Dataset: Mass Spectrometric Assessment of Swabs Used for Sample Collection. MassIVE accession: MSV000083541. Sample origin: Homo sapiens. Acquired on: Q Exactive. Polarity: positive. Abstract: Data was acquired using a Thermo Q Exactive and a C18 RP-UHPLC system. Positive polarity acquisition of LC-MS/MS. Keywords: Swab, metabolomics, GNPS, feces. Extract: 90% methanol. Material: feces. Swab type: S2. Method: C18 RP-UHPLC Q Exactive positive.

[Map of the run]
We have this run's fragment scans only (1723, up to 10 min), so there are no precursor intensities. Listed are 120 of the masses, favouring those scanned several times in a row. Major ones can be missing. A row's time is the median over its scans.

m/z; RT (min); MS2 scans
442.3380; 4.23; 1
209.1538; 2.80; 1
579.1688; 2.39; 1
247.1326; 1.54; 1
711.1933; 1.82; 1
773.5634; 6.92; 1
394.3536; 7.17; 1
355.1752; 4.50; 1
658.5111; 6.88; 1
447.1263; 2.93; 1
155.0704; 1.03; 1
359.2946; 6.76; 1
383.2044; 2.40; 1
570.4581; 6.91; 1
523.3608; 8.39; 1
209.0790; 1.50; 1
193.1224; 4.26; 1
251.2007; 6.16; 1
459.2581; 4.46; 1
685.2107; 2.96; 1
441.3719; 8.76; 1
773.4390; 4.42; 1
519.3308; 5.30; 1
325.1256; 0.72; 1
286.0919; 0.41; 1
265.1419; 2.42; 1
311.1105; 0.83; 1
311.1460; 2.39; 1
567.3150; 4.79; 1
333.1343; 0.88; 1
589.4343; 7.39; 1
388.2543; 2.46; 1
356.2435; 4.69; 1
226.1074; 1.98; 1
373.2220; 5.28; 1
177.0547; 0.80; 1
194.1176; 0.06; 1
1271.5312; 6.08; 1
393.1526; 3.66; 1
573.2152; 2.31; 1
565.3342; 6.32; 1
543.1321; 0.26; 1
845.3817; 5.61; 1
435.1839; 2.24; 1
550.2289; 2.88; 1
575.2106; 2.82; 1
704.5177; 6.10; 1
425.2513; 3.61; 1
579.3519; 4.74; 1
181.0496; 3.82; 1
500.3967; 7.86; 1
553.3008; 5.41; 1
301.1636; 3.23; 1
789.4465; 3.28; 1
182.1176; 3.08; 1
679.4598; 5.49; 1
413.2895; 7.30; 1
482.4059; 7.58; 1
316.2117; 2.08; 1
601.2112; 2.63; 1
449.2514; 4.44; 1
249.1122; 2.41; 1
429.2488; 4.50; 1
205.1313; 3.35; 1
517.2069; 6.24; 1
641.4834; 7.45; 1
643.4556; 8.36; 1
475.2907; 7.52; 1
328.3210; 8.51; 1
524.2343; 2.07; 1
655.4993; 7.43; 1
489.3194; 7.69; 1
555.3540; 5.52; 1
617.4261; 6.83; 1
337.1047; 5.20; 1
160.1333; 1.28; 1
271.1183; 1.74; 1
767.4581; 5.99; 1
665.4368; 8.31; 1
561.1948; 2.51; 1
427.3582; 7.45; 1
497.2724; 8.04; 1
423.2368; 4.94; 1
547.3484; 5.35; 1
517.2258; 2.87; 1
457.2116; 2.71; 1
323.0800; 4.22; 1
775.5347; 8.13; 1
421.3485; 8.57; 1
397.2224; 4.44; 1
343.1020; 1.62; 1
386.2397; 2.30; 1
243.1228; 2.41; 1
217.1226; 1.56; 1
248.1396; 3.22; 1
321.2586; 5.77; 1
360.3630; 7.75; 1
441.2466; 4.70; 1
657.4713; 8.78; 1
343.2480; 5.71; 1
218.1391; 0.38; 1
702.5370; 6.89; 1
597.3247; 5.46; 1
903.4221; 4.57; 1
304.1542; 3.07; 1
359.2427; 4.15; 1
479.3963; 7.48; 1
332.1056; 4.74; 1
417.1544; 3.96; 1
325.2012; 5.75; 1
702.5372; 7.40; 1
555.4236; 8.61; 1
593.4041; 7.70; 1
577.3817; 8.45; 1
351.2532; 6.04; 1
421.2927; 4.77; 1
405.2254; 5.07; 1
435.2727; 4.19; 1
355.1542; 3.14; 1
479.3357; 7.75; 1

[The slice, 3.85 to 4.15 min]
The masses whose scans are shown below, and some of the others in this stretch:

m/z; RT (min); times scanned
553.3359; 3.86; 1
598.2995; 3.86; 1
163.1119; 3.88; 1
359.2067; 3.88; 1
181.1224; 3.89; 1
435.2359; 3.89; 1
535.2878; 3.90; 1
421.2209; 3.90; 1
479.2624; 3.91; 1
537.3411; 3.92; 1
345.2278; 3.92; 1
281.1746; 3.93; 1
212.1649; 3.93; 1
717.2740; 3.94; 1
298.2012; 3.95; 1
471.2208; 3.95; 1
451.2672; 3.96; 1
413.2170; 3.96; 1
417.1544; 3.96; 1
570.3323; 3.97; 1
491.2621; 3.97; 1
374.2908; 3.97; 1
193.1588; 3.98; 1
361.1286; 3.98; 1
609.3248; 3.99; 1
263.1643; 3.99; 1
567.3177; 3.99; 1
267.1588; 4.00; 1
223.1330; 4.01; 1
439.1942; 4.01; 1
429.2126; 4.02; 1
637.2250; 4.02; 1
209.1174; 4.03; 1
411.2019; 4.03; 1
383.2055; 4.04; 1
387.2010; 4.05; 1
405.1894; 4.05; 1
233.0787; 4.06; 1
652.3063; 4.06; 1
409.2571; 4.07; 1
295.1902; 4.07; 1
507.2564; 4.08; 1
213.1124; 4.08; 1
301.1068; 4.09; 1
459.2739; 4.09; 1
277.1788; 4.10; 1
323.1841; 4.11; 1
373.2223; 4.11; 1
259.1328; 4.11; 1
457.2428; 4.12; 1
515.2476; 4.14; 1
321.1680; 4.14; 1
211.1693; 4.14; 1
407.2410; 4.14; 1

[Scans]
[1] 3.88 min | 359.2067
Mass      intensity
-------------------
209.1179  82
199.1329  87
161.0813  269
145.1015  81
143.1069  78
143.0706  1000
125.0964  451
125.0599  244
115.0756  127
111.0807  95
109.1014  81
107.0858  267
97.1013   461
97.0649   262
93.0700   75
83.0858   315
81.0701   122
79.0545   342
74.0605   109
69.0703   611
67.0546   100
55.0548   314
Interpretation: Ion formula probably C18H31O7+. This scan alone may not settle the call.
Peaks: 55.0548 = C4H7+ | 67.0546 = C5H7+ | 69.0703 = C5H9+ | 79.0545 = C6H7+ | 81.0701 = C6H9+ | 83.0858 = C6H11+ | 93.0700 = C7H9+ | 97.0649 = C6H9O+ | 97.1013 = C7H13+ | 107.0858 = C8H11+ | 109.1014 = C8H13+ | 111.0807 = C7H11O+ | 115.0756 = C6H11O2+ | 125.0599 = C7H9O2+ | 125.0964 = C8H13O+ | 143.0706 = C7H11O3+ | 143.1069 = C8H15O2+ | 145.1015 = C11H13+ | 161.0813 = C7H13O4+ | 199.1329 = C11H19O3+ | 209.1179 = C12H17O3+

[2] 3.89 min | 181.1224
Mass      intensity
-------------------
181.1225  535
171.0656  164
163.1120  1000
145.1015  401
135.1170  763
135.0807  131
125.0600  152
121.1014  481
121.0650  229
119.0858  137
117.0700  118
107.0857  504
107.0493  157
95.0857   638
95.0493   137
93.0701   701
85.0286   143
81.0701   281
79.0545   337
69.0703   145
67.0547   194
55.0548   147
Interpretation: Level 3: C11H16O2 | [M+H]+ | Dihydroactinidiolide or isomer | CC1(C)CCCC2(C)OC(=O)C=C12.
Peaks: 55.0548 = C4H7+ | 67.0547 = C5H7+ | 69.0703 = C5H9+ | 79.0545 = C6H7+ | 81.0701 = C6H9+ | 93.0701 = C7H9+ | 95.0493 = C6H7O+ | 95.0857 = C7H11+ | 107.0493 = C7H7O+ | 107.0857 = C8H11+ | 119.0858 = C9H11+ | 121.0650 = C8H9O+ | 121.1014 = C9H13+ | 125.0600 = C7H9O2+ | 135.1170 = C10H15+ | 145.1015 = C11H13+ | 163.1120 = C11H15O+ | 181.1225 = C11H17O2+ (precursor)

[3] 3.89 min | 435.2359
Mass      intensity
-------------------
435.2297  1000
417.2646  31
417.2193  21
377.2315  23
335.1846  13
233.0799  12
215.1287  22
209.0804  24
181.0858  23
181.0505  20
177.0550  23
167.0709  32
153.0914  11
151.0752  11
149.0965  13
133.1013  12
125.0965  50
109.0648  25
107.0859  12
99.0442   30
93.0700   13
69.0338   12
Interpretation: Small ions: 167.0709 C9H11O3+, 149.0965 C10H13O+, 133.1013 C10H13+, 125.0965 C8H13O+, 109.0648 C7H9O+, 107.0859 C8H11+, 99.0442 C5H7O2+, 93.0700 C7H9+, 69.0338 C4H5O+. No formula scored well. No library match.

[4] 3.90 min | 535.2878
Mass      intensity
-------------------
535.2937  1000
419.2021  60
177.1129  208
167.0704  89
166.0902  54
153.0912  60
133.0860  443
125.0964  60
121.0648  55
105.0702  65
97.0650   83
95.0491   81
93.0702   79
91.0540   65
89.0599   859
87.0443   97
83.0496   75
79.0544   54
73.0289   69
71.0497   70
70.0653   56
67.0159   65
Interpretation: Small ions: 133.0860 C6H13O3+, 125.0964 C8H13O+, 121.0648 C8H9O+, 105.0702 C8H9+, 97.0650 C6H9O+, 95.0491 C6H7O+, 93.0702 C7H9+, 91.0540 C7H7+, 89.0599 C4H9O2+, 87.0443 C4H7O2+, 83.0496 C5H7O+, 79.0544 C6H7+, 73.0289 C3H5O2+, 71.0497 C4H7O+, 70.0653 C4H8N+. Possible markers: 133.0860 (polyethylene glycol unit), 89.0599 (polyethylene glycol unit). Tentative formulas, best first: C27H44NaO9+, score 0.25; C24H43N2O11+, score 0.11. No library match.

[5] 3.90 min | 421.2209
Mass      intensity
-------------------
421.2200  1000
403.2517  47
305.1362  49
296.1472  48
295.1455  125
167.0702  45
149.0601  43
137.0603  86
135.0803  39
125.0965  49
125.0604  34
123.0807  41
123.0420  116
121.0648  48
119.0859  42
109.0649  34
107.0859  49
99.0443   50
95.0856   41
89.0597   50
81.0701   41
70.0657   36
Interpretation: Small ions: 137.0603 C8H9O2+, 125.0965 C8H13O+, 125.0604 C7H9O2+, 123.0807 C8H11O+, 121.0648 C8H9O+, 119.0859 C9H11+, 109.0649 C7H9O+, 107.0859 C8H11+, 99.0443 C5H7O2+, 95.0856 C7H11+, 89.0597 C4H9O2+, 81.0701 C6H9+, 70.0657 C4H8N+. Possible markers: 89.0597 (polyethylene glycol unit), 70.0657 (proline immonium). No formula scored well. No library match.

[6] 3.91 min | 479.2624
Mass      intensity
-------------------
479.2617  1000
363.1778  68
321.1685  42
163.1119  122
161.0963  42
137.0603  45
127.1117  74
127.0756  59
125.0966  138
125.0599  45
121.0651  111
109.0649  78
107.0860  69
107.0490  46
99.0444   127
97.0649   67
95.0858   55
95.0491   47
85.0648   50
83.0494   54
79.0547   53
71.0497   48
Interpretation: Small ions: 163.1119 C11H15O+, 137.0603 C8H9O2+, 127.1117 C8H15O+, 127.0756 C7H11O2+, 125.0966 C8H13O+, 125.0599 C7H9O2+, 121.0651 C8H9O+, 109.0649 C7H9O+, 107.0860 C8H11+, 107.0490 C7H7O+, 99.0444 C5H7O2+, 97.0649 C6H9O+, 95.0858 C7H11+, 95.0491 C6H7O+, 85.0648 C5H9O+, 83.0494 C5H7O+, 79.0547 C6H7+, 71.0497 C4H7O+. Tentative formulas, best first: C26H39O8+, score 0.13; C24H40NaO8+, score 0.13. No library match.

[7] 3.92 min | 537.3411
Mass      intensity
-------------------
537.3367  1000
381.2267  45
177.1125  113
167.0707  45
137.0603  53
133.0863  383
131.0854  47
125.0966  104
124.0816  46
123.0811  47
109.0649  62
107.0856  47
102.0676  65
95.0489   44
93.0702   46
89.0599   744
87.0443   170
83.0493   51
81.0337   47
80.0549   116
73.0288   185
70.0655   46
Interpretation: Small ions: 137.0603 C8H9O2+, 133.0863 C6H13O3+, 131.0854 C10H11+, 125.0966 C8H13O+, 123.0811 C8H11O+, 109.0649 C7H9O+, 107.0856 C8H11+, 93.0702 C7H9+, 89.0599 C4H9O2+, 87.0443 C4H7O2+, 83.0493 C5H7O+, 81.0337 C5H5O+, 73.0288 C3H5O2+, 70.0655 C4H8N+. Possible markers: 133.0863 (polyethylene glycol unit), 89.0599 (polyethylene glycol unit). Tentative formulas, best first: C30H49O8+, score 0.38. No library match.

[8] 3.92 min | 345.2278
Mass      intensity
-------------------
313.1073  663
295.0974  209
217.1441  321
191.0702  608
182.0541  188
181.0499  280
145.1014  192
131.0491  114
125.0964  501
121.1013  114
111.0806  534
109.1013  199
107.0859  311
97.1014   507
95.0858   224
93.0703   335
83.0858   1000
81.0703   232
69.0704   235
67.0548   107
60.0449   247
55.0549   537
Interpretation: Ion formula probably C18H33O6+.
Peaks: 55.0549 = C4H7+ | 67.0548 = C5H7+ | 69.0704 = C5H9+ | 81.0703 = C6H9+ | 83.0858 = C6H11+ | 93.0703 = C7H9+ | 95.0858 = C7H11+ | 97.1014 = C7H13+ | 107.0859 = C8H11+ | 109.1013 = C8H13+ | 111.0806 = C7H11O+ | 121.1013 = C9H13+ | 125.0964 = C8H13O+ | 131.0491 = C9H7O+ | 145.1014 = C11H13+ | 181.0499 = C9H9O4+ | 217.1441 = C11H21O4+

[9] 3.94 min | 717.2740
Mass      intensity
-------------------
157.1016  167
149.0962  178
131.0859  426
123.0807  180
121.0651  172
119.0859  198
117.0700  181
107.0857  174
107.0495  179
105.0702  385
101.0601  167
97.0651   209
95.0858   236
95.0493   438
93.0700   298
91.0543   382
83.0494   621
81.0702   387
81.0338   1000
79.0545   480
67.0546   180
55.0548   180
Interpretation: Small ions: 157.1016 C12H13+, 149.0962 C10H13O+, 131.0859 C10H11+, 123.0807 C8H11O+, 121.0651 C8H9O+, 119.0859 C9H11+, 117.0700 C9H9+, 107.0857 C8H11+, 107.0495 C7H7O+, 105.0702 C8H9+, 101.0601 C5H9O2+, 97.0651 C6H9O+, 95.0858 C7H11+, 95.0493 C6H7O+, 93.0700 C7H9+, 91.0543 C7H7+, 83.0494 C5H7O+, 81.0702 C6H9+, 81.0338 C5H5O+, 79.0545 C6H7+, 67.0546 C5H7+, 55.0548 C4H7+. Possible markers: 91.0543 (benzyl or tropylium). Tentative formulas, best first: C36H45O15+, score 0.37; C29H50O18P+, score 0.25. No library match.

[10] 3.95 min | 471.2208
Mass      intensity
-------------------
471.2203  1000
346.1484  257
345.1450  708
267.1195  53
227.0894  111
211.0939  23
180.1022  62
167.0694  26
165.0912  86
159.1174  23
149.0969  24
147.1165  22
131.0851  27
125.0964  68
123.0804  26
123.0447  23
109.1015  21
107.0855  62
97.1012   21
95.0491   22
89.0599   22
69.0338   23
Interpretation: Ion formula probably C21H36NaO10+. Another ion of the same compound would help confirm this.

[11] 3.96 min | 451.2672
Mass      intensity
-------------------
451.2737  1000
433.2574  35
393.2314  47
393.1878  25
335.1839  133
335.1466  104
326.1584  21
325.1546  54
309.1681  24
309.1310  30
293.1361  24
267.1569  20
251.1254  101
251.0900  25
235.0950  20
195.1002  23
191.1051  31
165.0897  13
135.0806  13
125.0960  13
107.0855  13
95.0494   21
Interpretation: Mass differences fit H2O to 433.2574. Tentative formulas, best first: C23H40NaO7+, score 0.56. If right, neutral C23H40O7, [M+Na]+. Under C23H40NaO7+: assigned ions: 433.2574 C23H38NaO6+, 393.1878 C19H30NaO7+, 335.1839 C17H28NaO5+, 335.1466 C16H24NaO6+, 309.1681 C15H26NaO5+, 309.1310 C14H22NaO6+, 293.1361 C14H22NaO5+, 267.1569 C13H24NaO4+, 251.1254 C12H20NaO4+, 251.0900 C11H16NaO5+, 235.0950 C11H16NaO4+, 195.1002 C9H16NaO3+, 191.1051 C10H16NaO2+, 165.0897 C8H14NaO2+, 135.0806 C9H11O+, 125.0960 C8H13O+, 107.0855 C8H11+, 95.0494 C6H7O+. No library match.

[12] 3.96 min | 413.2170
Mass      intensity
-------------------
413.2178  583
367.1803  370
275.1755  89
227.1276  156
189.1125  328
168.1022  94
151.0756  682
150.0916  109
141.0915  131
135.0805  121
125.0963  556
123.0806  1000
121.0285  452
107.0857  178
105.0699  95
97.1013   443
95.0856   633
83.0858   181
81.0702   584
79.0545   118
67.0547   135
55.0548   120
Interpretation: Ion formula probably C21H33O8+.
Peaks: 55.0548 = C4H7+ | 67.0547 = C5H7+ | 79.0545 = C6H7+ | 81.0702 = C6H9+ | 83.0858 = C6H11+ | 95.0856 = C7H11+ | 97.1013 = C7H13+ | 105.0699 = C8H9+ | 107.0857 = C8H11+ | 121.0285 = C7H5O2+ | 123.0806 = C8H11O+ | 125.0963 = C8H13O+ | 135.0805 = C9H11O+ | 141.0915 = C8H13O2+ | 151.0756 = C9H11O2+ | 189.1125 = C9H17O4+ | 227.1276 = C12H19O4+ | 413.2178 = C21H33O8+ (precursor)

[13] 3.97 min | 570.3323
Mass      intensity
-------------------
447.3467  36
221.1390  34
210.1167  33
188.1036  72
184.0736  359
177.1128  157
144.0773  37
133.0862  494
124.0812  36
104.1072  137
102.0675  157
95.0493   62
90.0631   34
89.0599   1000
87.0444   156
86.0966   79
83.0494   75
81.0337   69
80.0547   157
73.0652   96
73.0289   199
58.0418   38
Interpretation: Small ions: 133.0862 C6H13O3+, 104.1072 C5H14NO+, 95.0493 C6H7O+, 89.0599 C4H9O2+, 87.0444 C4H7O2+, 86.0966 C5H12N+, 83.0494 C5H7O+, 81.0337 C5H5O+, 73.0652 C4H9O+, 73.0289 C3H5O2+. Possible markers: 133.0862 (polyethylene glycol unit), 89.0599 (polyethylene glycol unit). No formula scored well. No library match.

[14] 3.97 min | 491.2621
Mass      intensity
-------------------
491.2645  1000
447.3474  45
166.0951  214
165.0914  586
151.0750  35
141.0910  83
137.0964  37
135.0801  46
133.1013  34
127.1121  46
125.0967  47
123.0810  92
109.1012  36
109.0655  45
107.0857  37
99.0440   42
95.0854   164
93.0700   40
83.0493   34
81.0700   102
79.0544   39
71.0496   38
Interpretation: Ion formula probably C25H40NaO8+. This scan alone may not settle the call.
Peaks: 71.0496 = C4H7O+ | 79.0544 = C6H7+ | 81.0700 = C6H9+ | 83.0493 = C5H7O+ | 93.0700 = C7H9+ | 95.0854 = C7H11+ | 99.0440 = C5H7O2+ | 107.0857 = C8H11+ | 109.0655 = C7H9O+ | 109.1012 = C8H13+ | 123.0810 = C8H11O+ | 125.0967 = C8H13O+ | 127.1121 = C8H15O+ | 133.1013 = C10H13+ | 135.0801 = C9H11O+ | 137.0964 = C9H13O+ | 141.0910 = C8H13O2+ | 151.0750 = C9H11O2+ | 165.0914 = C10H13O2+ | 491.2645 = C25H40NaO8+ (precursor)

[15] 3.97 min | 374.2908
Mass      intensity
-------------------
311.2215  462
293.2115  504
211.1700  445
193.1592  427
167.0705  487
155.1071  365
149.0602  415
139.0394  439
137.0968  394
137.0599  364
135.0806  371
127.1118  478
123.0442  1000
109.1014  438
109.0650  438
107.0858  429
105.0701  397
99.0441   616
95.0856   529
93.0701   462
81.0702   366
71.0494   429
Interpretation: Small ions: 155.1071 C9H15O2+, 139.0394 C7H7O3+, 137.0968 C9H13O+, 135.0806 C9H11O+, 127.1118 C8H15O+, 123.0442 C7H7O2+, 109.1014 C8H13+, 109.0650 C7H9O+, 107.0858 C8H11+, 105.0701 C8H9+, 99.0441 C5H7O2+, 95.0856 C7H11+, 93.0701 C7H9+, 81.0702 C6H9+, 71.0494 C4H7O+. No formula scored well. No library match.

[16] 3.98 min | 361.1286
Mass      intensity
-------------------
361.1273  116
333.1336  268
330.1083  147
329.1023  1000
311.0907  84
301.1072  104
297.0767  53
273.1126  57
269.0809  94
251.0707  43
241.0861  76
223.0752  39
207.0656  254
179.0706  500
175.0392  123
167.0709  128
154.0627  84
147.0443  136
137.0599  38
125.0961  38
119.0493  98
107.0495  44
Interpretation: Ion C19H21O7+, likely [M+H]+ of C19H20O7; structure open.
Peaks: 107.0495 = C7H7O+ | 119.0493 = C8H7O+ | 147.0443 = C9H7O2+ | 167.0709 = C9H11O3+ | 175.0392 = C10H7O3+ | 179.0706 = C10H11O3+ | 207.0656 = C11H11O4+ | 241.0861 = C15H13O3+ | 251.0707 = C16H11O3+ | 269.0809 = C16H13O4+ | 273.1126 = C16H17O4+ | 297.0767 = C17H13O5+ | 301.1072 = C17H17O5+ | 311.0907 = C18H15O5+ | 329.1023 = C18H17O6+ | 333.1336 = C18H21O6+ | 361.1273 = C19H21O7+ (precursor)

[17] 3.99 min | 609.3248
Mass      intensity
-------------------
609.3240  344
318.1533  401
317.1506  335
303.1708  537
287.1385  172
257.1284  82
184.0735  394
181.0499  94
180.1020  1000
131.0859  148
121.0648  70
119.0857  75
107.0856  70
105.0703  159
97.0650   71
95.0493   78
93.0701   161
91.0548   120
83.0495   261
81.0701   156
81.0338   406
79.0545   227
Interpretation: Small ions: 131.0859 C10H11+, 121.0648 C8H9O+, 119.0857 C9H11+, 107.0856 C8H11+, 105.0703 C8H9+, 97.0650 C6H9O+, 95.0493 C6H7O+, 93.0701 C7H9+, 91.0548 C7H7+, 83.0495 C5H7O+, 81.0701 C6H9+, 81.0338 C5H5O+, 79.0545 C6H7+. No formula scored well. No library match.

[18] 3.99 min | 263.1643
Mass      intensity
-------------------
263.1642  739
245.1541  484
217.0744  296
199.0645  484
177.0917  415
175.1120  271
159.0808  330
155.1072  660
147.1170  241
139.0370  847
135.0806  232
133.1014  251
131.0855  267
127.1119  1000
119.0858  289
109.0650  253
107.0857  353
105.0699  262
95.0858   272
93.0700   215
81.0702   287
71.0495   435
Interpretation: The ion is C16H23O3+.
Peaks: 71.0495 = C4H7O+ | 81.0702 = C6H9+ | 93.0700 = C7H9+ | 95.0858 = C7H11+ | 105.0699 = C8H9+ | 107.0857 = C8H11+ | 109.0650 = C7H9O+ | 119.0858 = C9H11+ | 127.1119 = C8H15O+ | 131.0855 = C10H11+ | 133.1014 = C10H13+ | 135.0806 = C9H11O+ | 147.1170 = C11H15+ | 155.1072 = C9H15O2+ | 159.0808 = C11H11O+ | 175.1120 = C12H15O+ | 177.0917 = C11H13O2+ | 245.1541 = C16H21O2+ | 263.1642 = C16H23O3+ (precursor)

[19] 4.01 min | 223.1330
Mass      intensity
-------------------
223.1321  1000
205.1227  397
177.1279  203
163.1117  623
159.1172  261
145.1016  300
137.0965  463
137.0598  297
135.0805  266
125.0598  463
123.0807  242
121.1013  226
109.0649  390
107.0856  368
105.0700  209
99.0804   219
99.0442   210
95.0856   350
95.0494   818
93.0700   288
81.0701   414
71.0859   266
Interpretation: The ion is C13H19O3+.
Peaks: 71.0859 = C5H11+ | 81.0701 = C6H9+ | 93.0700 = C7H9+ | 95.0494 = C6H7O+ | 95.0856 = C7H11+ | 99.0442 = C5H7O2+ | 99.0804 = C6H11O+ | 105.0700 = C8H9+ | 107.0856 = C8H11+ | 109.0649 = C7H9O+ | 121.1013 = C9H13+ | 123.0807 = C8H11O+ | 125.0598 = C7H9O2+ | 135.0805 = C9H11O+ | 137.0598 = C8H9O2+ | 137.0965 = C9H13O+ | 145.1016 = C11H13+ | 159.1172 = C12H15+ | 163.1117 = C11H15O+ | 177.1279 = C12H17O+ | 205.1227 = C13H17O2+ | 223.1321 = C13H19O3+ (precursor)

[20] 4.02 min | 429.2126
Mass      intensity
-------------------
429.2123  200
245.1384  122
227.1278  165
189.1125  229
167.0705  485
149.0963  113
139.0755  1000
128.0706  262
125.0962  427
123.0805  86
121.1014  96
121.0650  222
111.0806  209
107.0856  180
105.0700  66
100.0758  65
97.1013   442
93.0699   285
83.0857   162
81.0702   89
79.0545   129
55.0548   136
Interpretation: The ion is C21H33O9+.
Peaks: 55.0548 = C4H7+ | 79.0545 = C6H7+ | 81.0702 = C6H9+ | 83.0857 = C6H11+ | 93.0699 = C7H9+ | 97.1013 = C7H13+ | 105.0700 = C8H9+ | 107.0856 = C8H11+ | 111.0806 = C7H11O+ | 121.0650 = C8H9O+ | 121.1014 = C9H13+ | 123.0805 = C8H11O+ | 125.0962 = C8H13O+ | 139.0755 = C8H11O2+ | 149.0963 = C10H13O+ | 167.0705 = C9H11O3+ | 189.1125 = C9H17O4+ | 227.1278 = C12H19O4+ | 245.1384 = C12H21O5+ | 429.2123 = C21H33O9+ (precursor)

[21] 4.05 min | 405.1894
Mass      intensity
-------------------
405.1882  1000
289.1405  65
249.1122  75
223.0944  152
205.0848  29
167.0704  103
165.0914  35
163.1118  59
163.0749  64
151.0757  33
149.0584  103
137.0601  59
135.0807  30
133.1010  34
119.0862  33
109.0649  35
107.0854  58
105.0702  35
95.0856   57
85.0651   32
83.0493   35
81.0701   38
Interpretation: Ion C20H30NaO7+, likely [M+Na]+ of C20H30O7; structure open.
Peaks: 81.0701 = C6H9+ | 83.0493 = C5H7O+ | 85.0651 = C5H9O+ | 95.0856 = C7H11+ | 105.0702 = C8H9+ | 107.0854 = C8H11+ | 109.0649 = C7H9O+ | 119.0862 = C9H11+ | 133.1010 = C10H13+ | 135.0807 = C9H11O+ | 137.0601 = C8H9O2+ | 149.0584 = C7H10NaO2+ | 151.0757 = C9H11O2+ | 163.0749 = C10H11O2+ | 163.1118 = C11H15O+ | 165.0914 = C10H13O2+ | 167.0704 = C9H11O3+ | 205.0848 = C10H14NaO3+ | 223.0944 = C10H16NaO4+ | 249.1122 = C14H17O4+ | 289.1405 = C15H22NaO4+ | 405.1882 = C20H30NaO7+ (precursor)

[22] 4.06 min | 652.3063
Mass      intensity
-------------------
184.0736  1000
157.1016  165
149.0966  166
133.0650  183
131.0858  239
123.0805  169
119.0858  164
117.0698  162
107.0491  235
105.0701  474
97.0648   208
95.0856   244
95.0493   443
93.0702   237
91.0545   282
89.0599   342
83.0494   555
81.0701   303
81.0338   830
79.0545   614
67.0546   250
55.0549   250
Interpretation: Small ions: 157.1016 C12H13+, 149.0966 C10H13O+, 131.0858 C10H11+, 123.0805 C8H11O+, 119.0858 C9H11+, 117.0698 C9H9+, 107.0491 C7H7O+, 105.0701 C8H9+, 97.0648 C6H9O+, 95.0856 C7H11+, 95.0493 C6H7O+, 93.0702 C7H9+, 91.0545 C7H7+, 89.0599 C4H9O2+, 83.0494 C5H7O+, 81.0701 C6H9+, 81.0338 C5H5O+, 79.0545 C6H7+, 67.0546 C5H7+, 55.0549 C4H7+. Possible markers: 91.0545 (benzyl or tropylium), 89.0599 (polyethylene glycol unit). No formula scored well. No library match.

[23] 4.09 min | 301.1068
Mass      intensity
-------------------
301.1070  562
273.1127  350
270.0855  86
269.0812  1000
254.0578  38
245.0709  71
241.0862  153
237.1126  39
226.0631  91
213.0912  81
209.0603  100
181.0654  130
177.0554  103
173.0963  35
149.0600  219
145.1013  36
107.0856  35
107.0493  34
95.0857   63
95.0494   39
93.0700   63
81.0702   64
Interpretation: The ion is C17H17O5+.
Peaks: 81.0702 = C6H9+ | 93.0700 = C7H9+ | 95.0857 = C7H11+ | 149.0600 = C9H9O2+ | 177.0554 = C10H9O3+ | 181.0654 = C13H9O+ | 209.0603 = C14H9O2+ | 213.0912 = C14H13O2+ | 241.0862 = C15H13O3+ | 269.0812 = C16H13O4+ | 273.1127 = C16H17O4+ | 301.1070 = C17H17O5+ (precursor)

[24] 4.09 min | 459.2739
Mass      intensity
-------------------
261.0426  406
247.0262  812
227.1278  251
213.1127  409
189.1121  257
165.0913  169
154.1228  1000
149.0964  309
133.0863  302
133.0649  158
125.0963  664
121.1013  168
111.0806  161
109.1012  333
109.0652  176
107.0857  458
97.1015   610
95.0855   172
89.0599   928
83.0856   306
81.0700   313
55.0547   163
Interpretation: Small ions: 154.1228 C9H16NO+, 149.0964 C10H13O+, 133.0863 C6H13O3+, 125.0963 C8H13O+, 121.1013 C9H13+, 111.0806 C7H11O+, 109.1012 C8H13+, 109.0652 C7H9O+, 107.0857 C8H11+, 97.1015 C7H13+, 95.0855 C7H11+, 89.0599 C4H9O2+, 83.0856 C6H11+, 81.0700 C6H9+, 55.0547 C4H7+. Possible markers: 133.0863 (polyethylene glycol unit), 89.0599 (polyethylene glycol unit). No formula scored well. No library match.

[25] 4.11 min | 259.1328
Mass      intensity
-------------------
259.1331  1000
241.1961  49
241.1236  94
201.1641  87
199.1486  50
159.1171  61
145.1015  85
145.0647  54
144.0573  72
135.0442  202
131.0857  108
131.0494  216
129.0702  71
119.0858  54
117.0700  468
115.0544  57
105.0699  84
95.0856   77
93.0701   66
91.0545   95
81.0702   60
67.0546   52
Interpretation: The ion is C16H19O3+.
Peaks: 67.0546 = C5H7+ | 81.0702 = C6H9+ | 91.0545 = C7H7+ | 93.0701 = C7H9+ | 95.0856 = C7H11+ | 105.0699 = C8H9+ | 115.0544 = C9H7+ | 117.0700 = C9H9+ | 119.0858 = C9H11+ | 129.0702 = C10H9+ | 131.0494 = C9H7O+ | 131.0857 = C10H11+ | 135.0442 = C8H7O2+ | 144.0573 = C10H8O+• | 145.0647 = C10H9O+ | 145.1015 = C11H13+ | 159.1171 = C12H15+ | 241.1236 = C16H17O2+ | 259.1331 = C16H19O3+ (precursor)

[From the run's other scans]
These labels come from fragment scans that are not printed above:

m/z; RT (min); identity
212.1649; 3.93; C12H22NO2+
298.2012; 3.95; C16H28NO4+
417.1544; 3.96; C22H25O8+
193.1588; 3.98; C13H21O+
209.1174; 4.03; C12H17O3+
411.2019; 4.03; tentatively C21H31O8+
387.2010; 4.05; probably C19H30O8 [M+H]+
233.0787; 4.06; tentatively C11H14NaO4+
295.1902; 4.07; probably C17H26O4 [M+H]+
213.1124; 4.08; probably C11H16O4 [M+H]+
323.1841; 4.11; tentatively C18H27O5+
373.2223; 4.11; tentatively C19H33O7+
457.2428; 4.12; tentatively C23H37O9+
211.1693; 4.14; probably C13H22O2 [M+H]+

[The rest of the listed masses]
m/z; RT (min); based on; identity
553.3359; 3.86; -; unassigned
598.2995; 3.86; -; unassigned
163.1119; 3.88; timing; probably [M+H-H2O]+ of the molecule that gives 181.1224 (tentatively Dihydroactinidiolide or an isomer)
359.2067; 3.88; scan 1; tentatively C18H31O7+
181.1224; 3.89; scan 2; tentatively Dihydroactinidiolide or an isomer, C11H16O2 [M+H]+
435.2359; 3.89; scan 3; unassigned
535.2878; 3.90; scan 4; unassigned
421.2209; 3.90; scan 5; unassigned
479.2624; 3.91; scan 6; unassigned
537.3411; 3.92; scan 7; unassigned
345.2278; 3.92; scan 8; tentatively C18H33O6+
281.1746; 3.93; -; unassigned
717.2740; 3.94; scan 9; unassigned
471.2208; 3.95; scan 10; tentatively C21H36NaO10+
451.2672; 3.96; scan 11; unassigned
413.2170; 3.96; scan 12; tentatively C21H33O8+
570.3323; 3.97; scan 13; unassigned
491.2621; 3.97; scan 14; tentatively C25H40NaO8+
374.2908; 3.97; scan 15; unassigned
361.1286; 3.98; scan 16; probably C19H20O7 [M+H]+
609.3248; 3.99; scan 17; unassigned
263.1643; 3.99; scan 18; C16H23O3+
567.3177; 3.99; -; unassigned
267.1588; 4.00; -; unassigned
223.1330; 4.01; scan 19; C13H19O3+
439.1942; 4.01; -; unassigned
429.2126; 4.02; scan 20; C21H33O9+
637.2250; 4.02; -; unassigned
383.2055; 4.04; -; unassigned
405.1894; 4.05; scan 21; probably C20H30O7 [M+Na]+
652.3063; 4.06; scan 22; unassigned
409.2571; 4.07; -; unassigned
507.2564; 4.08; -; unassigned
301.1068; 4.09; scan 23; C17H17O5+
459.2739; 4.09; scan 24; unassigned
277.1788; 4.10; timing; probably [M+H-H2O]+ of the molecule that gives 295.1902 (C17H26O4)
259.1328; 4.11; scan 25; C16H19O3+
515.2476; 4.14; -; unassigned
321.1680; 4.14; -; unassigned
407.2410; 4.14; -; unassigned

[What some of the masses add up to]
- At 3.89 min, 2 masses probably come from one molecule, tentatively Dihydroactinidiolide or an isomer (C11H16O2): 181.1224 [M+H]+ and 163.1119 [M+H-H2O]+.
- At 4.07 min, 2 masses probably come from one molecule, C17H26O4: 295.1902 [M+H]+ and 277.1788 [M+H-H2O]+.